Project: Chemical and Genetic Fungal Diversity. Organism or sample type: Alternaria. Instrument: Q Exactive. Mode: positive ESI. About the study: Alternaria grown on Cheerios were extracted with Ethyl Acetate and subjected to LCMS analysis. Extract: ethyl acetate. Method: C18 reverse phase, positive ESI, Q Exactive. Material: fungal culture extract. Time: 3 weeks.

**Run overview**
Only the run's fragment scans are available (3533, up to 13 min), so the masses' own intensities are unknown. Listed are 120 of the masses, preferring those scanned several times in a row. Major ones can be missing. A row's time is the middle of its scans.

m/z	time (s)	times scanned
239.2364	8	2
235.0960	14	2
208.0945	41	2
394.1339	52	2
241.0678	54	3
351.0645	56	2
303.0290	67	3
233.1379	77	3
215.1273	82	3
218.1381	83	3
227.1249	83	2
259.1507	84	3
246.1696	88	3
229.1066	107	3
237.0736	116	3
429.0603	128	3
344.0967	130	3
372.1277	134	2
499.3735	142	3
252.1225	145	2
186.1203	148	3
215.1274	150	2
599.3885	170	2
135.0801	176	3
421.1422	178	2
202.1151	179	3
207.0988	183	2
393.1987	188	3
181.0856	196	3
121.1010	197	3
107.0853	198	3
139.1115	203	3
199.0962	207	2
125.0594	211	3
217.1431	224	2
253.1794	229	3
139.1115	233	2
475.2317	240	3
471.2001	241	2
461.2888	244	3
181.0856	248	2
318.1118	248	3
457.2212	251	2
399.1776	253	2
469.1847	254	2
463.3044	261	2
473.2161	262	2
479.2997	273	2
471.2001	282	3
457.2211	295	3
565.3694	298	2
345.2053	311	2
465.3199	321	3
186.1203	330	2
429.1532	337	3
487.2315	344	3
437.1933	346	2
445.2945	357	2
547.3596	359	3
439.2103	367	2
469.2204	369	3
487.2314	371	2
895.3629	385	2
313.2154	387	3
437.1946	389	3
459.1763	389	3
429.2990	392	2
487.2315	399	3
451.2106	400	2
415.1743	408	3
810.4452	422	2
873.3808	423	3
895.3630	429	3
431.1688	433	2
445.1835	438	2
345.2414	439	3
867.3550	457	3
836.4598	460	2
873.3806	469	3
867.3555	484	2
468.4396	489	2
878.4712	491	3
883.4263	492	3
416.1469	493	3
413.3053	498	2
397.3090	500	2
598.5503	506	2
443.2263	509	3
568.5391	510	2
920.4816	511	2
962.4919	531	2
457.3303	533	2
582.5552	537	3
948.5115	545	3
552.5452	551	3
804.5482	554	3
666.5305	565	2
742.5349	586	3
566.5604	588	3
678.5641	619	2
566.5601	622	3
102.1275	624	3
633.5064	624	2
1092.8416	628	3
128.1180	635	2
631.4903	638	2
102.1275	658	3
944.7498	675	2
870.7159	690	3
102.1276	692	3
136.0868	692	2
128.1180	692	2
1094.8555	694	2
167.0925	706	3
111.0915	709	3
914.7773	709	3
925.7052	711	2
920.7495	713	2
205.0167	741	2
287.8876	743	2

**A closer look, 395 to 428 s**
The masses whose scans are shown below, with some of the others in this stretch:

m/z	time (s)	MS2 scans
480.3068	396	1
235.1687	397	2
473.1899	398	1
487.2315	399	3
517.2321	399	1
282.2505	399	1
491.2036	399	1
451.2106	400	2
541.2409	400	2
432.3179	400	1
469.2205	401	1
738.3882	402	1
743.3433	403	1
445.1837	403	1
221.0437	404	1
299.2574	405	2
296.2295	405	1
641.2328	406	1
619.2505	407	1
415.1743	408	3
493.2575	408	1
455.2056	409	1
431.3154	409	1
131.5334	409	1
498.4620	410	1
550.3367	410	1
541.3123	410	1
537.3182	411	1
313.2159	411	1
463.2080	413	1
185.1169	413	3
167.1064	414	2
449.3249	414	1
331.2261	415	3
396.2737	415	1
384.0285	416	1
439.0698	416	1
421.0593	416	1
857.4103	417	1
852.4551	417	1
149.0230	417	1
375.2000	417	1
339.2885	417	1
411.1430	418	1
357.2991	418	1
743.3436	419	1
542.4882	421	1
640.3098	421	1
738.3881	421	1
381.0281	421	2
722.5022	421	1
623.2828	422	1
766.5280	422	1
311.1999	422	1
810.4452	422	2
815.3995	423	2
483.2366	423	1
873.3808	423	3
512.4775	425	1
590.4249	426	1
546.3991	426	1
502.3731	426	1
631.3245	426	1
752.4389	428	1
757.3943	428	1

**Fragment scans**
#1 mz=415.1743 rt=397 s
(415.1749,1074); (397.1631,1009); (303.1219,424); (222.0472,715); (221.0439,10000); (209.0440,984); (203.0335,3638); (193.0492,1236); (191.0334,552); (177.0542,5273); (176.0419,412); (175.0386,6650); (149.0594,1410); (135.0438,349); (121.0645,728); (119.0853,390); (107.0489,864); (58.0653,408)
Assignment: Ion formula C23H27O7+; adduct and structure open. (p = 0.95).
Assigned peaks: 415.1749 = C23H27O7+ (precursor) | 397.1631 = C23H25O6+ (loss of H2O) | 303.1219 = C17H19O5+ | 221.0439 = C11H9O5+ | 209.0440 = C10H9O5+ | 203.0335 = C11H7O4+ | 193.0492 = C10H9O4+ | 191.0334 = C10H7O4+ | 177.0542 = C10H9O3+ | 175.0386 = C10H7O3+ | 149.0594 = C9H9O2+ | 121.0645 = C8H9O+ | 107.0489 = C7H7O+

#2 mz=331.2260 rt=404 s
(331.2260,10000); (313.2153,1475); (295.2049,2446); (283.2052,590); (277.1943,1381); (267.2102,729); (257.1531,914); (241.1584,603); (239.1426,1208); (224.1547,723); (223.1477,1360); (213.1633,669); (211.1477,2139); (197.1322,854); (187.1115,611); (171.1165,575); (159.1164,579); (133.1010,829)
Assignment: Level 3: related to the [M+H-2H2O]+ ion of 1beta-Hydroxycholic acid, CC(CCC(=O)O)C1CCC2C3C(O)CC4CC(O)CC(O)C4(C)C3CC(O)C12C, with -C3H6O (-58.0419 Da). That gives C21H31O3+. Treat the relationship as a lead only.
Assigned peaks: 331.2260 = C21H31O3+ (precursor) | 313.2153 = C21H29O2+ (loss of H2O) | 295.2049 = C21H27O+ (loss of 2 H2O) | 277.1943 = C21H25+ (loss of 3 H2O) | 241.1584 = C17H21O+ (loss of C4H10O2) | 213.1633 = C16H21+ | 211.1477 = C16H19+ | 197.1322 = C15H17+ | 187.1115 = C13H15O+ | 171.1165 = C13H15+ | 159.1164 = C12H15+ | 133.1010 = C10H13+

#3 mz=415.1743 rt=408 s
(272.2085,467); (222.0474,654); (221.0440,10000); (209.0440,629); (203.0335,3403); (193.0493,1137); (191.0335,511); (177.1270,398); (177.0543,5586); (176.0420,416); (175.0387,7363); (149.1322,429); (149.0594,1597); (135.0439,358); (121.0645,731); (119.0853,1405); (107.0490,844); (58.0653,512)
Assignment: Ion formula C23H27O7+; adduct and structure open. (p = 0.95).
Assigned peaks: 221.0440 = C11H9O5+ | 209.0440 = C10H9O5+ | 203.0335 = C11H7O4+ | 193.0493 = C10H9O4+ | 191.0335 = C10H7O4+ | 177.0543 = C10H9O3+ | 175.0387 = C10H7O3+ | 149.1322 = C11H17+ | 149.0594 = C9H9O2+ | 121.0645 = C8H9O+ | 119.0853 = C9H11+ | 107.0490 = C7H7O+

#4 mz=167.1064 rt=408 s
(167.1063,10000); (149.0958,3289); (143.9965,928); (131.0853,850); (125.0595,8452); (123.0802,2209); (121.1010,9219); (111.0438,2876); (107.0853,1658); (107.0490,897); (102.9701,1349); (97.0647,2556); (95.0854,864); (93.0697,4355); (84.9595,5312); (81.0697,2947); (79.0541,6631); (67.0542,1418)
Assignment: Ion C10H15O2+, likely [M+H]+ of C10H14O2; structure open. (p = 0.75).
Ranked candidates for C10H14O2 [M+H]+: Perillic acid, C=C(C)C1CC=C(C(=O)O)CC1 20% | myrtenic acid, CC1(C)C2CC=C(C(=O)O)C1C2 6% | not listed 74%
Assigned peaks: 167.1063 = C10H15O2+ (precursor) | 149.0958 = C10H13O+ (loss of H2O) | 131.0853 = C10H11+ (loss of 2 H2O) | 125.0595 = C7H9O2+ (loss of C3H6) | 123.0802 = C8H11O+ (loss of C2H4O) | 111.0438 = C6H7O2+ (loss of C4H8) | 107.0853 = C8H11+ (loss of C2H4O2) | 107.0490 = C7H7O+ (loss of C3H8O) | 97.0647 = C6H9O+ (loss of C4H6O) | 95.0854 = C7H11+ (loss of C3H4O2) | 93.0697 = C7H9+ (loss of C3H6O2) | 81.0697 = C6H9+ (loss of C4H6O2) | 79.0541 = C6H7+ (loss of C4H8O2) | 67.0542 = C5H7+

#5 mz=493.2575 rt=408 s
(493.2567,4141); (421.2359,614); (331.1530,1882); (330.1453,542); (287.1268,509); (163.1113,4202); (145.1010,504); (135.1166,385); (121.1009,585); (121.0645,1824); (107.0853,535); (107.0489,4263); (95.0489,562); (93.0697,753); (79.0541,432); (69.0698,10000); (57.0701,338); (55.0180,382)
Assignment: Tentative composition C30H37O6+. A better scan would help confirm this. (p = 0.74).
Assigned peaks: 493.2567 = C30H37O6+ (precursor) | 421.2359 = C27H33O4+ (loss of C3H4O2) | 331.1530 = C19H23O5+ | 287.1268 = C17H19O4+ | 163.1113 = C11H15O+ | 145.1010 = C11H13+ | 121.0645 = C8H9O+ | 107.0853 = C8H11+ | 107.0489 = C7H7O+ | 95.0489 = C6H7O+ | 93.0697 = C7H9+ | 79.0541 = C6H7+ | 69.0698 = C5H9+

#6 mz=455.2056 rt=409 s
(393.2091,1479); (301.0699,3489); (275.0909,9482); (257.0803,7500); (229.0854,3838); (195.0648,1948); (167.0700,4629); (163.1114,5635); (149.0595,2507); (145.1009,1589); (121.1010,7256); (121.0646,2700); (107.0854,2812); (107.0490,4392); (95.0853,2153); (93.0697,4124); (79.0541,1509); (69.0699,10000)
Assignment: Ion formula C26H31O7+; adduct and structure open. (p = 0.94).
Assigned peaks: 301.0699 = C16H13O6+ | 275.0909 = C15H15O5+ | 257.0803 = C15H13O4+ | 229.0854 = C14H13O3+ | 195.0648 = C10H11O4+ | 167.0700 = C9H11O3+ | 163.1114 = C11H15O+ | 149.0595 = C9H9O2+ | 145.1009 = C11H13+ | 121.0646 = C8H9O+ | 107.0854 = C8H11+ | 107.0490 = C7H7O+ | 95.0853 = C7H11+ | 93.0697 = C7H9+ | 79.0541 = C6H7+ | 69.0699 = C5H9+

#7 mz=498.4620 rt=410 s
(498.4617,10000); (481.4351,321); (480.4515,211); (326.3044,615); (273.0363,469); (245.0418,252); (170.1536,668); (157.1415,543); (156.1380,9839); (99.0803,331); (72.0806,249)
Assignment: Ion C29H60N3O3+, likely [M+H]+ of C29H59N3O3; structure open. (p = 0.73).
Assigned peaks: 498.4617 = C29H60N3O3+ (precursor) | 326.3044 = C20H40NO2+ | 170.1536 = C10H20NO+ | 156.1380 = C9H18NO+

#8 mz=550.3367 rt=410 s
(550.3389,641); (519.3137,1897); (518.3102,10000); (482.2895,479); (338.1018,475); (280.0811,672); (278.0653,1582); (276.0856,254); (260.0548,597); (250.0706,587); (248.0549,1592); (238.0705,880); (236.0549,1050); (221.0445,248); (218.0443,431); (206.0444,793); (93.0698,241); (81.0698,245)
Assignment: Tentative composition C30H48NO8+. A better scan would help confirm this. (p = 0.82).
Assigned peaks: 550.3389 = C30H48NO8+ (precursor) | 518.3102 = C29H44NO7+ (loss of CH4O) | 482.2895 = C29H40NO5+ | 280.0811 = C13H14NO6+ | 278.0653 = C13H12NO6+ | 260.0548 = C13H10NO5+ | 250.0706 = C12H12NO5+ | 248.0549 = C12H10NO5+ | 238.0705 = C11H12NO5+ | 236.0549 = C11H10NO5+ | 218.0443 = C11H8NO4+ | 206.0444 = C10H8NO4+

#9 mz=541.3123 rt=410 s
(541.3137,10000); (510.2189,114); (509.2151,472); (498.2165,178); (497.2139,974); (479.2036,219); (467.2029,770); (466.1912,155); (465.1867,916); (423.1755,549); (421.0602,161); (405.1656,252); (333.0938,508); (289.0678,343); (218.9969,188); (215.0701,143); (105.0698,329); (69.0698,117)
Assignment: Ion formula C30H46NaO7+; adduct and structure open. A better scan would help confirm this.

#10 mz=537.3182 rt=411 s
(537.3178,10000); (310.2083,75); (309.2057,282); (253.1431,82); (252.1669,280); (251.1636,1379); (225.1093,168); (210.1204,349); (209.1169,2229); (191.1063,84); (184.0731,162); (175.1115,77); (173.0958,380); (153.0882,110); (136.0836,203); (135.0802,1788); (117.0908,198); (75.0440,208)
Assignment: Small ions: 135.0802 C9H11O+, 117.0908 C6H13O2+, 75.0440 C3H7O2+.

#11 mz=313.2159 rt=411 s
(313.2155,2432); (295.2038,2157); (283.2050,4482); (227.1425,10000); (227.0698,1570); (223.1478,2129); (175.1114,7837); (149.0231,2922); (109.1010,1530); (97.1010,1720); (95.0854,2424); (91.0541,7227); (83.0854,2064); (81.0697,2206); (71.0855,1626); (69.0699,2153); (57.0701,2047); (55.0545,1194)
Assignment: Ion formula C21H29O2+; adduct and structure open. (p = 1.00).
Assigned peaks: 313.2155 = C21H29O2+ (precursor) | 283.2050 = C20H27O+ (loss of CH2O) | 227.1425 = C16H19O+ (loss of C5H10O) | 223.1478 = C17H19+ (loss of C4H10O2) | 175.1114 = C12H15O+ | 109.1010 = C8H13+ | 97.1010 = C7H13+ | 95.0854 = C7H11+ | 91.0541 = C7H7+ | 83.0854 = C6H11+ | 81.0697 = C6H9+ | 71.0855 = C5H11+ | 69.0699 = C5H9+ | 57.0701 = C4H9+ | 55.0545 = C4H7+

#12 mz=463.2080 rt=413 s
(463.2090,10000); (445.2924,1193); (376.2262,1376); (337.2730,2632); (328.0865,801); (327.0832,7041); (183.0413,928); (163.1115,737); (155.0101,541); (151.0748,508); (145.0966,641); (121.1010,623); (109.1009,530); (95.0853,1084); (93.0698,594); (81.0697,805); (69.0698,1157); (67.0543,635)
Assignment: Tentative composition C26H32NaO6+. (p = 0.81).
Assigned peaks: 463.2090 = C26H32NaO6+ (precursor) | 327.0832 = C16H16NaO6+ | 183.0413 = C10H8NaO2+ | 163.1115 = C11H15O+ | 151.0748 = C9H11O2+ | 109.1009 = C8H13+ | 95.0853 = C7H11+ | 93.0698 = C7H9+ | 81.0697 = C6H9+ | 69.0698 = C5H9+ | 67.0543 = C5H7+

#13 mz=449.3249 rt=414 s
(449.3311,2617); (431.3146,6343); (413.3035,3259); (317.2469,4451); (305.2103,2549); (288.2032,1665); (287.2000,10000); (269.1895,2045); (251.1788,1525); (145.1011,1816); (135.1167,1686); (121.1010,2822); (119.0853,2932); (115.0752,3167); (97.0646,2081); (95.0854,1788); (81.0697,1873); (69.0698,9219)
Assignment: Ion formula C27H45O5+; adduct and structure open. (p = 1.00).
Assigned peaks: 431.3146 = C27H43O4+ (loss of H2O) | 413.3035 = C27H41O3+ (loss of 2 H2O) | 317.2469 = C21H33O2+ | 305.2103 = C19H29O3+ | 287.2000 = C19H27O2+ | 145.1011 = C11H13+ | 135.1167 = C10H15+ | 119.0853 = C9H11+ | 115.0752 = C6H11O2+ | 97.0646 = C6H9O+ | 95.0854 = C7H11+ | 81.0697 = C6H9+ | 69.0698 = C5H9+

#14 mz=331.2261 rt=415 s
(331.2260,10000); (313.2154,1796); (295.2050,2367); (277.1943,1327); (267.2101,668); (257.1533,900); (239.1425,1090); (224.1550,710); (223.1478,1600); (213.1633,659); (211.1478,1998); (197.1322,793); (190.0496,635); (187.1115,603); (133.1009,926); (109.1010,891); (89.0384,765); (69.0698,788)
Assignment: Ion formula C21H31O3+; adduct and structure open. (p = 1.00).
Assigned peaks: 331.2260 = C21H31O3+ (precursor) | 313.2154 = C21H29O2+ (loss of H2O) | 295.2050 = C21H27O+ (loss of 2 H2O) | 277.1943 = C21H25+ (loss of 3 H2O) | 267.2101 = C20H27+ (loss of CH2O2 + H2O) | 257.1533 = C17H21O2+ (loss of C4H10O) | 224.1550 = C17H20+• | 213.1633 = C16H21+ | 211.1478 = C16H19+ | 197.1322 = C15H17+ | 187.1115 = C13H15O+ | 133.1009 = C10H13+ | 109.1010 = C8H13+ | 89.0384 = C7H5+ | 69.0698 = C5H9+

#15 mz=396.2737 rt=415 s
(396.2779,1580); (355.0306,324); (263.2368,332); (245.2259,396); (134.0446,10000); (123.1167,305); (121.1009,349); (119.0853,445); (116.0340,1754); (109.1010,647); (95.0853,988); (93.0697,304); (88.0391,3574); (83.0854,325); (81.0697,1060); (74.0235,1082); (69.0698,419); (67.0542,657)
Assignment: Ion C22H38NO5+, likely [M+H]+ of C22H37NO5; structure open. (p = 0.98).
Assigned peaks: 396.2779 = C22H38NO5+ (precursor) | 134.0446 = C4H8NO4+ | 119.0853 = C9H11+ | 116.0340 = C4H6NO3+ | 109.1010 = C8H13+ | 95.0853 = C7H11+ | 88.0391 = C3H6NO2+ | 81.0697 = C6H9+ | 74.0235 = C2H4NO2+ | 69.0698 = C5H9+ | 67.0542 = C5H7+

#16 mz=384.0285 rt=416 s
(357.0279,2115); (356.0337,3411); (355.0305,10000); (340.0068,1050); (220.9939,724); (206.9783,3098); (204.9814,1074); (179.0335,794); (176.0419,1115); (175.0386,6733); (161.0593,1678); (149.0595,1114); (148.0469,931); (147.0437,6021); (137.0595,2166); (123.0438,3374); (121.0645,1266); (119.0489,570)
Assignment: Likely calcium adduct ion: CaC13H16N2O7S+. (p = 0.62)

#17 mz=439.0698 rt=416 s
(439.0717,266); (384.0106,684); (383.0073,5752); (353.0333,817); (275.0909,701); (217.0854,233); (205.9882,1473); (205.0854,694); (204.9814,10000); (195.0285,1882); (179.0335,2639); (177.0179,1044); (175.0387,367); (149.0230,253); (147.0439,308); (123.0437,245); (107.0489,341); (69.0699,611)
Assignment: Ion C21H21Cl2O6+, likely [M+H]+ of C21H20Cl2O6; structure open. (p = 0.97).
Assigned peaks: 439.0717 = C21H21Cl2O6+ (precursor) | 383.0073 = C17H13Cl2O6+ (loss of C4H8) | 353.0333 = C17H15Cl2O4+ (loss of C4H6O2) | 275.0909 = C15H15O5+ | 205.9882 = C8H8Cl2O2+• | 205.0854 = C12H13O3+ | 204.9814 = C8H7Cl2O2+ | 195.0285 = C9H7O5+ | 179.0335 = C9H7O4+ | 177.0179 = C9H5O4+ | 69.0699 = C5H9+

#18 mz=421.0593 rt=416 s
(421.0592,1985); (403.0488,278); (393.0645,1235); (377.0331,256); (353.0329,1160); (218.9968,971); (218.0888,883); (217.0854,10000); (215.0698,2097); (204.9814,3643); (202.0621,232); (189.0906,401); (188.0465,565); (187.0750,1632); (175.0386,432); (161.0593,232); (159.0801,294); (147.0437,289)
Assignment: Elutes with scan 17, and the two masses fit one molecule, C21H20Cl2O6, as [M+H]+ there and [M+H-H2O]+ here. That would make the ion C21H19Cl2O5+.
Assigned peaks: 421.0592 = C21H19Cl2O5+ (precursor) | 393.0645 = C20H19Cl2O4+ (loss of CO) | 353.0329 = C17H15Cl2O4+ (loss of C4H4O) | 218.9968 = C9H9Cl2O2+ | 217.0854 = C13H13O3+ | 215.0698 = C13H11O3+ | 204.9814 = C8H7Cl2O2+ | 189.0906 = C12H13O2+ | 187.0750 = C12H11O2+ | 175.0386 = C10H7O3+

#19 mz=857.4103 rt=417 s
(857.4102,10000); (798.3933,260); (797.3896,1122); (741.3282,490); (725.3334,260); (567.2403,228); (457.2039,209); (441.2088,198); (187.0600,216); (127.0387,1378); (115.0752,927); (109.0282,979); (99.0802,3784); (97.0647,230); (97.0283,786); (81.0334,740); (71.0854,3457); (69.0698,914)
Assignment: Tentative composition C40H66NaO18+. This ion alone may not settle the call. (p = 0.73).
Assigned peaks: 857.4102 = C40H66NaO18+ (precursor) | 797.3896 = C38H62NaO16+ (loss of C2H4O2) | 741.3282 = C34H54NaO16+ | 725.3334 = C34H54NaO15+ | 567.2403 = C26H40NaO12+ | 457.2039 = C20H34NaO10+ | 441.2088 = C20H34NaO9+ | 187.0600 = C8H11O5+ | 127.0387 = C6H7O3+ | 115.0752 = C6H11O2+ | 109.0282 = C6H5O2+ | 99.0802 = C6H11O+ | 97.0647 = C6H9O+ | 97.0283 = C5H5O2+ | 81.0334 = C5H5O+ | 71.0854 = C5H11+ | 69.0698 = C5H9+

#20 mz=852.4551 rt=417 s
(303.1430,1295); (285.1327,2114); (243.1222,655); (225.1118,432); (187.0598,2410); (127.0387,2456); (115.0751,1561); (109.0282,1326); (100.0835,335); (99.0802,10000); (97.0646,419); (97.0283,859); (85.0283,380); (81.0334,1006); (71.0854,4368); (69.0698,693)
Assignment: Tentative composition C40H70NO18+. This ion alone may not settle the call. (p = 0.68).
Assigned peaks: 303.1430 = C14H23O7+ | 285.1327 = C14H21O6+ | 243.1222 = C12H19O5+ | 225.1118 = C12H17O4+ | 187.0598 = C8H11O5+ | 127.0387 = C6H7O3+ | 115.0751 = C6H11O2+ | 109.0282 = C6H5O2+ | 99.0802 = C6H11O+ | 97.0646 = C6H9O+ | 97.0283 = C5H5O2+ | 81.0334 = C5H5O+ | 71.0854 = C5H11+ | 69.0698 = C5H9+

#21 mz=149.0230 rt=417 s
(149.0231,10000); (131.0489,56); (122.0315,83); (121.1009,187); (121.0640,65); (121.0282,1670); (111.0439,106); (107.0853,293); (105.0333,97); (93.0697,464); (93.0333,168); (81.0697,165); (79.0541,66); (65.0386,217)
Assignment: Ion formula C8H5O3+; adduct and structure open. (p = 1.00).
Assigned peaks: 149.0231 = C8H5O3+ (precursor) | 121.0282 = C7H5O2+ (loss of CO) | 105.0333 = C7H5O+ (loss of CO2) | 93.0333 = C6H5O+ (loss of C2O2) | 65.0386 = C5H5+ (loss of C3O3)

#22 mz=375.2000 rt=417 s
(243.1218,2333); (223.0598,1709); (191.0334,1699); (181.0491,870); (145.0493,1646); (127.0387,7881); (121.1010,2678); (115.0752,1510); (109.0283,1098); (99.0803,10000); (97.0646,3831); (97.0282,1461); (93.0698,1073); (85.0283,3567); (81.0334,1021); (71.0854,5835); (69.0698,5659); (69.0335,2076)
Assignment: Ion formula C18H31O8+; adduct and structure open. (p = 0.93).
Assigned peaks: 243.1218 = C12H19O5+ | 191.0334 = C10H7O4+ | 181.0491 = C9H9O4+ | 145.0493 = C6H9O4+ | 127.0387 = C6H7O3+ | 115.0752 = C6H11O2+ | 109.0283 = C6H5O2+ | 99.0803 = C6H11O+ | 97.0646 = C6H9O+ | 97.0282 = C5H5O2+ | 93.0698 = C7H9+ | 85.0283 = C4H5O2+ | 81.0334 = C5H5O+ | 71.0854 = C5H11+ | 69.0698 = C5H9+ | 69.0335 = C4H5O+

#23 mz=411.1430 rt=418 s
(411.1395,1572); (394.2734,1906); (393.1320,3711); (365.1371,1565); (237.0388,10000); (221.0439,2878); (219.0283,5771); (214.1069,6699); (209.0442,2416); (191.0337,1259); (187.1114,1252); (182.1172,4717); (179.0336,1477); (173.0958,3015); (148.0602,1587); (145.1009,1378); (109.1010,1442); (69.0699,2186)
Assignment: Ion formula C23H23O7+; adduct and structure open. (p = 0.92).
Assigned peaks: 411.1395 = C23H23O7+ (precursor) | 393.1320 = C23H21O6+ (loss of H2O) | 365.1371 = C22H21O5+ (loss of CH2O2) | 237.0388 = C11H9O6+ | 221.0439 = C11H9O5+ | 219.0283 = C11H7O5+ | 209.0442 = C10H9O5+ | 191.0337 = C10H7O4+ | 187.1114 = C13H15O+ | 179.0336 = C9H7O4+ | 173.0958 = C12H13O+ | 145.1009 = C11H13+ | 109.1010 = C8H13+ | 69.0699 = C5H9+

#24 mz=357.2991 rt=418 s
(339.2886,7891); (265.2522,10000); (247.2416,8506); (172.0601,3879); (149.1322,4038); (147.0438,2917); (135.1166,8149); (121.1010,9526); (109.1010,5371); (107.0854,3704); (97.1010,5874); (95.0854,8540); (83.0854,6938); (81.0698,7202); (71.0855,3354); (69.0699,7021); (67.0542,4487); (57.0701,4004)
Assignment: Ion formula C21H41O4+; adduct and structure open. (p = 1.00).
Assigned peaks: 339.2886 = C21H39O3+ (loss of H2O) | 265.2522 = C18H33O+ (loss of C3H8O3) | 247.2416 = C18H31+ | 149.1322 = C11H17+ | 135.1166 = C10H15+ | 109.1010 = C8H13+ | 107.0854 = C8H11+ | 97.1010 = C7H13+ | 95.0854 = C7H11+ | 83.0854 = C6H11+ | 81.0698 = C6H9+ | 71.0855 = C5H11+ | 69.0699 = C5H9+ | 67.0542 = C5H7+ | 57.0701 = C4H9+

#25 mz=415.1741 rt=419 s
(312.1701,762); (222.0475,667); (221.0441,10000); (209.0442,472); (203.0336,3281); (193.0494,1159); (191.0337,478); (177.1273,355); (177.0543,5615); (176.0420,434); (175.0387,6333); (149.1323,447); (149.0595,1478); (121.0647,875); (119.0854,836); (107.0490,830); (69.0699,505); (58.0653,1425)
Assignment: Ion formula C23H27O7+; adduct and structure open. (p = 0.95).
Assigned peaks: 221.0441 = C11H9O5+ | 209.0442 = C10H9O5+ | 203.0336 = C11H7O4+ | 193.0494 = C10H9O4+ | 191.0337 = C10H7O4+ | 177.0543 = C10H9O3+ | 175.0387 = C10H7O3+ | 149.1323 = C11H17+ | 149.0595 = C9H9O2+ | 121.0647 = C8H9O+ | 119.0854 = C9H11+ | 107.0490 = C7H7O+ | 69.0699 = C5H9+

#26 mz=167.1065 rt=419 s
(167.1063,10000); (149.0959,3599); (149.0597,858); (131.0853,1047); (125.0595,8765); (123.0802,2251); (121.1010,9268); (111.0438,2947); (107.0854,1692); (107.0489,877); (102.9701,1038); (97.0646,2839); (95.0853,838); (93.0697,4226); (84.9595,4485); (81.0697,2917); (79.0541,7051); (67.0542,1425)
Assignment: Ion C10H15O2+, likely [M+H]+ of C10H14O2; structure open. (p = 0.75).
Ranked candidates for C10H14O2 [M+H]+: Perillic acid, C=C(C)C1CC=C(C(=O)O)CC1 10% | myrtenic acid, CC1(C)C2CC=C(C(=O)O)C1C2 6% | not listed 84%
Assigned peaks: 167.1063 = C10H15O2+ (precursor) | 149.0959 = C10H13O+ (loss of H2O) | 131.0853 = C10H11+ (loss of 2 H2O) | 125.0595 = C7H9O2+ (loss of C3H6) | 123.0802 = C8H11O+ (loss of C2H4O) | 111.0438 = C6H7O2+ (loss of C4H8) | 107.0854 = C8H11+ (loss of C2H4O2) | 107.0489 = C7H7O+ (loss of C3H8O) | 97.0646 = C6H9O+ (loss of C4H6O) | 95.0853 = C7H11+ (loss of C3H4O2) | 93.0697 = C7H9+ (loss of C3H6O2) | 81.0697 = C6H9+ (loss of C4H6O2) | 79.0541 = C6H7+ (loss of C4H8O2) | 67.0542 = C5H7+

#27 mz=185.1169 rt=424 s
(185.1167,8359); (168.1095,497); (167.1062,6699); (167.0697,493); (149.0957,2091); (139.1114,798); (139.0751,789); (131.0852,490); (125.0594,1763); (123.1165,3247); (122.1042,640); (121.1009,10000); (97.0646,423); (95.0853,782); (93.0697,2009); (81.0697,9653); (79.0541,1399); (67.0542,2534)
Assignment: Ion C10H17O3+, likely [M+H]+ of C10H16O3; structure open. (p = 0.94).
Assigned peaks: 185.1167 = C10H17O3+ (precursor) | 167.1062 = C10H15O2+ (loss of H2O) | 149.0957 = C10H13O+ (loss of 2 H2O) | 139.1114 = C9H15O+ (loss of CH2O2) | 139.0751 = C8H11O2+ (loss of C2H6O) | 131.0852 = C10H11+ (loss of 3 H2O) | 125.0594 = C7H9O2+ (loss of C3H8O) | 123.1165 = C9H15+ (loss of CH2O3) | 97.0646 = C6H9O+ (loss of C4H8O2) | 95.0853 = C7H11+ (loss of C3H6O3) | 93.0697 = C7H9+ (loss of C3H8O3) | 81.0697 = C6H9+ | 79.0541 = C6H7+ | 67.0542 = C5H7+

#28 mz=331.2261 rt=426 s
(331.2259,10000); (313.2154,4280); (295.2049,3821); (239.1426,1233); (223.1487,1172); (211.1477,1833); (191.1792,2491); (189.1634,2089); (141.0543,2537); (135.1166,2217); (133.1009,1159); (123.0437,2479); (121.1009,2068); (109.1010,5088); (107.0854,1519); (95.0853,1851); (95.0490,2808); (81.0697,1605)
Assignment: Ion formula C21H31O3+; adduct and structure open. (p = 1.00).
Assigned peaks: 331.2259 = C21H31O3+ (precursor) | 313.2154 = C21H29O2+ (loss of H2O) | 295.2049 = C21H27O+ (loss of 2 H2O) | 211.1477 = C16H19+ | 191.1792 = C14H23+ | 189.1634 = C14H21+ | 141.0543 = C7H9O3+ | 135.1166 = C10H15+ | 133.1009 = C10H13+ | 123.0437 = C7H7O2+ | 109.1010 = C8H13+ | 107.0854 = C8H11+ | 95.0853 = C7H11+ | 95.0490 = C6H7O+ | 81.0697 = C6H9+

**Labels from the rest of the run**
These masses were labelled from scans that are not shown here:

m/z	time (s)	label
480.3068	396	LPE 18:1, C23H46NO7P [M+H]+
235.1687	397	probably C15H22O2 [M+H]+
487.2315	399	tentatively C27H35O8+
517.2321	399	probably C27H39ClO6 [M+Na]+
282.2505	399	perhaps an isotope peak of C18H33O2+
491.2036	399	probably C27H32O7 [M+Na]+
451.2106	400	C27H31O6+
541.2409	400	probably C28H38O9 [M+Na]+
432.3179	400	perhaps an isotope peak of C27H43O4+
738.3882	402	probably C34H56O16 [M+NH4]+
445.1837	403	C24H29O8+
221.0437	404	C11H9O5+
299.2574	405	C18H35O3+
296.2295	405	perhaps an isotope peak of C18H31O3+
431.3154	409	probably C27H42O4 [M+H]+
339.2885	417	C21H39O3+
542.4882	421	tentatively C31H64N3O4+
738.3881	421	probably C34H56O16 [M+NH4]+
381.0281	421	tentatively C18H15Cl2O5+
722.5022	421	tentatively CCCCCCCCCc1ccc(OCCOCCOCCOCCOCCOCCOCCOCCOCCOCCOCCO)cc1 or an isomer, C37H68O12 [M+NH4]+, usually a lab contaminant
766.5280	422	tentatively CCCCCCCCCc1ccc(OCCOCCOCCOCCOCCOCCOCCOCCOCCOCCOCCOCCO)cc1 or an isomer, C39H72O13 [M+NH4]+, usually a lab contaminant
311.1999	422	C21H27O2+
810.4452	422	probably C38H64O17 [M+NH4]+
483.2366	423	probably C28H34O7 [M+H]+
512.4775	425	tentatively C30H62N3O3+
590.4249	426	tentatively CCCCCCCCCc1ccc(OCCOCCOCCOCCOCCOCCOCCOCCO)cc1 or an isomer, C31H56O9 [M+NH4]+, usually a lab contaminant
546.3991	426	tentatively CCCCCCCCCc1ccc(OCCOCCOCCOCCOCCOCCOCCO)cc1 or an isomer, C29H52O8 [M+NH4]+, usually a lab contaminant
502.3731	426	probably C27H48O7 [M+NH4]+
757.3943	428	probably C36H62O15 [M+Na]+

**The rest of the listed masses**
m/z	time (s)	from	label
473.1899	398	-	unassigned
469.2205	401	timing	probably [M+H]+ of the molecule that gives 491.2036 (C27H32O7)
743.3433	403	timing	probably [M+Na]+ of the molecule that gives 738.3882 (C34H56O16)
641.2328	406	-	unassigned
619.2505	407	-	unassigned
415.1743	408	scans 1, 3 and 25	C23H27O7+
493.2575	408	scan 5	tentatively C30H37O6+
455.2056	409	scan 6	C26H31O7+
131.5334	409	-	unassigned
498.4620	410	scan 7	probably C29H59N3O3 [M+H]+
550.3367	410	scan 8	tentatively C30H48NO8+
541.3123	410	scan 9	probably C30H46NaO7+
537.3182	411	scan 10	unassigned
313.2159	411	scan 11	C21H29O2+
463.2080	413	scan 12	tentatively C26H32NaO6+
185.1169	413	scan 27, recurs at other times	probably C10H16O3 [M+H]+ (perhaps background, or a peak's tail)
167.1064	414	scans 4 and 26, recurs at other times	probably C10H14O2 [M+H]+ (perhaps background, or a peak's tail)
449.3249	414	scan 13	C27H45O5+
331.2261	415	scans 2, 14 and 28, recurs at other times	C21H31O3+ (perhaps background, or a peak's tail)
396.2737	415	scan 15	probably C22H37NO5 [M+H]+
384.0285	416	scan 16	probably a calcium adduct ion
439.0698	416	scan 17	probably C21H20Cl2O6 [M+H]+
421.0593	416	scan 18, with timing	probably [M+H-H2O]+ of the molecule that gives 439.0698 (C21H20Cl2O6)
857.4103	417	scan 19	tentatively C40H66NaO18+
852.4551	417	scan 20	tentatively C40H70NO18+
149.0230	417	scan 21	C8H5O3+
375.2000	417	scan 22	C18H31O8+
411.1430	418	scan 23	C23H23O7+
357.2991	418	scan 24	C21H41O4+
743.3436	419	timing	probably [M+Na]+ of the molecule that gives 738.3881 (C34H56O16)
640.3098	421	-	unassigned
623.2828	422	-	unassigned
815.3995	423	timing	probably [M+Na]+ of the molecule that gives 810.4452 (C38H64O17)
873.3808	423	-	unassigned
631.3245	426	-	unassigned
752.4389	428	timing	probably [M+NH4]+ of the molecule that gives 757.3943 (C36H62O15)

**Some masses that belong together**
- At 399 s, 2 masses probably come from one molecule, C27H32O7: 491.2036 [M+Na]+ and 469.2205 [M+H]+.
- At 402 s, 2 masses probably come from one molecule, C34H56O16: 738.3882 [M+NH4]+ and 743.3433 [M+Na]+.
- At 416 s, 2 masses probably come from one molecule, C21H20Cl2O6: 439.0698 [M+H]+ and 421.0593 [M+H-H2O]+.
- At 421 s, 2 masses probably come from one molecule, C34H56O16: 738.3881 [M+NH4]+ and 743.3436 [M+Na]+.
- At 422 s, 2 masses probably come from one molecule, C38H64O17: 810.4452 [M+NH4]+ and 815.3995 [M+Na]+.
- At 428 s, 2 masses probably come from one molecule, C36H62O15: 757.3943 [M+Na]+ and 752.4389 [M+NH4]+.